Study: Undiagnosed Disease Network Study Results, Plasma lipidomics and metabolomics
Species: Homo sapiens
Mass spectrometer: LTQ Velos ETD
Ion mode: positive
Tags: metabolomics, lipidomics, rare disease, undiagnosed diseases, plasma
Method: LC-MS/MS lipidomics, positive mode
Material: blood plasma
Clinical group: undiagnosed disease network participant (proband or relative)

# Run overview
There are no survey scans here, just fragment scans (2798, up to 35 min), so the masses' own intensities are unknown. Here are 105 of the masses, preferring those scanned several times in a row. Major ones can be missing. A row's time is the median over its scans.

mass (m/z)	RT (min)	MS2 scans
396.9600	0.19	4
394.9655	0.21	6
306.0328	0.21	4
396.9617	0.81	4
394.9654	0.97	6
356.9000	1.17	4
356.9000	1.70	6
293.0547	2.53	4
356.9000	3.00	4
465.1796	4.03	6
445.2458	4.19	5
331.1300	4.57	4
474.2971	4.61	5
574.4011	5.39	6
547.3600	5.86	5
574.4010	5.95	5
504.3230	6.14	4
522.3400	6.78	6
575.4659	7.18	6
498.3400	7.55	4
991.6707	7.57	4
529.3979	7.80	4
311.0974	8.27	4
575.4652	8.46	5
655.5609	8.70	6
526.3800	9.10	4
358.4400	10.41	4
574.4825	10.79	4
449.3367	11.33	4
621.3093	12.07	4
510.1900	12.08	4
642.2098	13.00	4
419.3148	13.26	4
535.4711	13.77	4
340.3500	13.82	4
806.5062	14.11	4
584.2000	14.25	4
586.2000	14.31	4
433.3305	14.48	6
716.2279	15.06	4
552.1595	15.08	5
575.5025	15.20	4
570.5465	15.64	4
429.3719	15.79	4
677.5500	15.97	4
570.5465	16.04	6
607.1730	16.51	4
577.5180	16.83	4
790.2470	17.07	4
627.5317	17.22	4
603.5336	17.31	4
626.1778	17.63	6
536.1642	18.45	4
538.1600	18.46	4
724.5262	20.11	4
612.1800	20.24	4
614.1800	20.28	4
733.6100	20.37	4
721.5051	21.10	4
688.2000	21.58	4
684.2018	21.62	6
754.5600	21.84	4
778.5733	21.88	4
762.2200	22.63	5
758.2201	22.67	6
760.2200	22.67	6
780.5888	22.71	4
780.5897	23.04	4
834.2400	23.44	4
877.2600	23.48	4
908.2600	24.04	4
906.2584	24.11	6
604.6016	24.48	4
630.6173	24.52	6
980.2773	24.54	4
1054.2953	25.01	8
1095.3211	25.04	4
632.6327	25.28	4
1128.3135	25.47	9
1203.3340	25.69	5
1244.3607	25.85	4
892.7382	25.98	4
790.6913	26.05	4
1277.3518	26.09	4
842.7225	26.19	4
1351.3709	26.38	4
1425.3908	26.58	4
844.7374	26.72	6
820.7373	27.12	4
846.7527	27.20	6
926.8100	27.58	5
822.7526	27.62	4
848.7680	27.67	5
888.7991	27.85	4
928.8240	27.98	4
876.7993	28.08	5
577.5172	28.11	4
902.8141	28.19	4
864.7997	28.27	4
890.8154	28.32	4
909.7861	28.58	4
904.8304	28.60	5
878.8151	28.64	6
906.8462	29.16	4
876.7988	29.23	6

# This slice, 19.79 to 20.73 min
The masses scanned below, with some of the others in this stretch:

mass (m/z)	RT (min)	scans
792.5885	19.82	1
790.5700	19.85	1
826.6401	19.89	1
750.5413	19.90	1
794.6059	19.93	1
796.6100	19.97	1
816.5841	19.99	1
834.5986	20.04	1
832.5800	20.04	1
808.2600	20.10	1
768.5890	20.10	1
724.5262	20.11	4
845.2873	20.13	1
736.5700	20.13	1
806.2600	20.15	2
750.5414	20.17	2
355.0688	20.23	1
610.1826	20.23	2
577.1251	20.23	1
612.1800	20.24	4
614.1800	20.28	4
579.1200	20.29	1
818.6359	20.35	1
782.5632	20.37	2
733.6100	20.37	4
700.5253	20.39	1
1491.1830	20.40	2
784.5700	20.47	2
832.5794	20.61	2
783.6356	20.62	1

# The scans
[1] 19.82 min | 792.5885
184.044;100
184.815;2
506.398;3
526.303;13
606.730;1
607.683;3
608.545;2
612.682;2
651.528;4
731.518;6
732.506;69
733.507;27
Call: Best ion formula, uncertain: C46H83NO7P+. A better scan would help confirm this.
Fragment ions:
732.506 = C43H73O7P+•
526.303 = C28H47O7P+•

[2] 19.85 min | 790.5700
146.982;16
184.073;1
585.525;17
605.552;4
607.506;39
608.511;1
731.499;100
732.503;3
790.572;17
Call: Ion C44H82NNaO7P+, likely [M+Na]+ of C44H82NO7P; structure open.
Fragment ions:
790.572 = precursor
731.499 = C41H73NaO7P+ (C3H9N lost)
585.525 = C39H69O3+
146.982 = C2H5NaO4P+

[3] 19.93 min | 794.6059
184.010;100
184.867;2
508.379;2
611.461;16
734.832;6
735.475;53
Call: Best ion formula, uncertain: C46H85NO7P+. A better scan would help confirm this. Some main peaks are unassigned, so the spectrum may be mixed.

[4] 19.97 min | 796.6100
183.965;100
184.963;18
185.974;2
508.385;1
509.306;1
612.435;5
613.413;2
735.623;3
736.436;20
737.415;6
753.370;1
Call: Tentatively the lipid PC 38:3 (C46H86NO8P, [M+H-H2O]+). The selected precursor is its M+2 isotope peak.

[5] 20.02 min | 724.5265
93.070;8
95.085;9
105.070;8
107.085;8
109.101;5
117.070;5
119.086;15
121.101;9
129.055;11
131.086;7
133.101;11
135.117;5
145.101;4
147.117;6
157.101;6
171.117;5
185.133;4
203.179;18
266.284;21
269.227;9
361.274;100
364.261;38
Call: The ion is C41H75NO7P+.
Fragment ions:
364.261 = C18H39NO4P+
361.274 = C23H37O3+
269.227 = C20H29+
266.284 = C18H36N+
203.179 = C15H23+
185.133 = C14H17+
171.117 = C13H15+
157.101 = C12H13+
147.117 = C11H15+
145.101 = C11H13+
135.117 = C10H15+
133.101 = C10H13+
131.086 = C10H11+
129.055 = C6H9O3+
121.101 = C9H13+
119.086 = C9H11+
117.070 = C9H9+
109.101 = C8H13+
107.085 = C8H11+
105.070 = C8H9+
95.085 = C7H11+
93.070 = C7H9+

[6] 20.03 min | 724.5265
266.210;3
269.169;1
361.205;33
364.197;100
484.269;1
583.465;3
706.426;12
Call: The ion is C41H75NO7P+. A better scan would help confirm this.

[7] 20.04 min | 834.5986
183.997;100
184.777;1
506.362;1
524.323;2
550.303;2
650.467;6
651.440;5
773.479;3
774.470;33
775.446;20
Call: Best ion formula, uncertain: C48H85NO8P+. Some main peaks are unassigned, so the spectrum may be mixed.

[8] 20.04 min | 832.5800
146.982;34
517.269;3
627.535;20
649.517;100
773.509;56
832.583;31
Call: Tentatively the lipid PC 38:4 (C46H84NO8P, [M+Na]+).
Fragment ions:
832.583 = precursor
773.509 = C43H75NaO8P+ (C3H9N lost)
627.535 = C41H71O4+
146.982 = C2H5NaO4P+

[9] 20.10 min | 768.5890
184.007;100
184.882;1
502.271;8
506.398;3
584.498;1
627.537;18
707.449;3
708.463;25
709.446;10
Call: Best ion formula, uncertain: C44H83NO7P+.
Fragment ions:
627.537 = C41H71O4+

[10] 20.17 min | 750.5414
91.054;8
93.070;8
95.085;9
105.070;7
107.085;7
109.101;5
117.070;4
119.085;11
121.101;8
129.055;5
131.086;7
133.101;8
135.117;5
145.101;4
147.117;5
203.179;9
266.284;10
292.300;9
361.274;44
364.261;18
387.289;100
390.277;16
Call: The ion is C43H77NO7P+.
Fragment ions:
390.277 = C20H41NO4P+
387.289 = C25H39O3+
364.261 = C18H39NO4P+
361.274 = C23H37O3+
292.300 = C20H38N+
266.284 = C18H36N+
203.179 = C15H23+
147.117 = C11H15+
145.101 = C11H13+
135.117 = C10H15+
133.101 = C10H13+
131.086 = C10H11+
129.055 = C6H9O3+
121.101 = C9H13+
119.085 = C9H11+
109.101 = C8H13+
107.085 = C8H11+
105.070 = C8H9+
95.085 = C7H11+
93.070 = C7H9+
91.054 = C7H7+

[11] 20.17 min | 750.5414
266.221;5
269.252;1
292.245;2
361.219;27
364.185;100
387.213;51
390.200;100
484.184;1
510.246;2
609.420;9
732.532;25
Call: The ion is C43H77NO7P+. A better scan would help confirm this.

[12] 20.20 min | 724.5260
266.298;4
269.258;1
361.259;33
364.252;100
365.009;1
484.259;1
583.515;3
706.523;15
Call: The ion is C41H75NO7P+. A better scan would help confirm this.

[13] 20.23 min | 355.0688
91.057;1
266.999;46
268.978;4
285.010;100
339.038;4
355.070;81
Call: Reads as siloxane background ion.

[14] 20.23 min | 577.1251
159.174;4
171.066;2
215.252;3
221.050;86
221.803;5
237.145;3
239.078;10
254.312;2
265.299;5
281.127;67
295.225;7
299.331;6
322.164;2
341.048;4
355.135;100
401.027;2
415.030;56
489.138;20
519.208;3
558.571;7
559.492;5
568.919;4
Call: Reads as siloxane background ion. A better scan would help confirm this.

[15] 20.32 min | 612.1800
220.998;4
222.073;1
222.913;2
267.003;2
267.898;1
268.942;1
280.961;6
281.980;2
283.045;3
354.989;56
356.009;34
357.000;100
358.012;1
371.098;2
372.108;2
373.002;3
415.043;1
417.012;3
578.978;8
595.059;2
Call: Reads as siloxane background ion. A better scan would help confirm this.

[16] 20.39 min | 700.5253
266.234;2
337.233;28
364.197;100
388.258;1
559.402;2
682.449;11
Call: Best ion formula, uncertain: C39H75NO7P+. A better scan would help confirm this.

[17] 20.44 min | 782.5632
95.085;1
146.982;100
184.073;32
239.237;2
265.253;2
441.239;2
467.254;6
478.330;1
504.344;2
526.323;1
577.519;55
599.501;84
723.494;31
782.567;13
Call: Lipid PC 34:1 (C42H82NO8P, [M+Na]+); chains and positions are not fixed.
Fragment ions:
782.567 = precursor
723.494 = C39H73NaO8P+ (C3H9N lost)
467.254 = C23H41NaO6P+
146.982 = C2H5NaO4P+

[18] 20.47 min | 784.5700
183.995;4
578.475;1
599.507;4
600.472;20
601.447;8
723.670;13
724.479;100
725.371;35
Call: Best ion formula, uncertain: C42H82NNaO8P+. The selected precursor is its M+2 isotope peak.

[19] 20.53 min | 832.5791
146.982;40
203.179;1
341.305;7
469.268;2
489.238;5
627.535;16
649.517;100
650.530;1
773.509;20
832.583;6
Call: Tentatively the lipid PC 38:4 (C46H84NO8P, [M+Na]+).
Fragment ions:
832.583 = precursor
773.509 = C43H75NaO8P+ (C3H9N lost)
489.238 = C25H39NaO6P+
341.305 = C21H41O3+
146.982 = C2H5NaO4P+

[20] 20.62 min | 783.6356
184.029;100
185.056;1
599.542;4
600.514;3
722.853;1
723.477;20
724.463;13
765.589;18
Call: Probably SM 40:3;O2, C45H87N2O6P, as [M+H]+. A better scan would help confirm this.
Fragment ions:
184.029 = C8H9O3P+•

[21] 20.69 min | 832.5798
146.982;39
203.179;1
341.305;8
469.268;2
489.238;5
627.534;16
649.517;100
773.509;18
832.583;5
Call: Tentatively the lipid PC 38:4 (C46H84NO8P, [M+Na]+).
Fragment ions:
832.583 = precursor
773.509 = C43H75NaO8P+ (C3H9N lost)
489.238 = C25H39NaO6P+
341.305 = C21H41O3+
146.982 = C2H5NaO4P+

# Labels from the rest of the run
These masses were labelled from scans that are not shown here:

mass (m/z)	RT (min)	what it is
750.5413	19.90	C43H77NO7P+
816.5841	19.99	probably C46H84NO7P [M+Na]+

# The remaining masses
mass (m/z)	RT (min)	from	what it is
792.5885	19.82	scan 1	tentatively C46H83NO7P+
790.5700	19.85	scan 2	probably C44H82NO7P [M+Na]+
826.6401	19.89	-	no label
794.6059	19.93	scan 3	tentatively C46H85NO7P+ (the spectrum may be mixed)
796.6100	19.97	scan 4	perhaps an isotope peak of C46H85NO7P+
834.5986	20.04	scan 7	tentatively C48H85NO8P+ (the spectrum may be mixed)
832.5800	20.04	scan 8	tentatively PC 38:4, C46H84NO8P [M+Na]+
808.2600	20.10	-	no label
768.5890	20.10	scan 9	tentatively C44H83NO7P+
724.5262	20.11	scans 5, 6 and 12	C41H75NO7P+
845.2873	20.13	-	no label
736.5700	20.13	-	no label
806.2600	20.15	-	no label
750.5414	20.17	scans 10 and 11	C43H77NO7P+
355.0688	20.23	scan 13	probably a siloxane background ion
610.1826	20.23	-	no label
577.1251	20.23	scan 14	probably a siloxane background ion
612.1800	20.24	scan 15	probably a siloxane background ion
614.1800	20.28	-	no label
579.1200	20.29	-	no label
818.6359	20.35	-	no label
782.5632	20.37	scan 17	PC 34:1, C42H82NO8P [M+Na]+
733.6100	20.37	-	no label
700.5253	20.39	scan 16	tentatively C39H75NO7P+
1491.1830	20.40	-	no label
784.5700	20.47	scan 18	perhaps an isotope peak of C42H82NNaO8P+
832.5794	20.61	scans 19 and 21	tentatively PC 38:4, C46H84NO8P [M+Na]+
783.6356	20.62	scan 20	likely SM 40:3;O2, C45H87N2O6P [M+H]+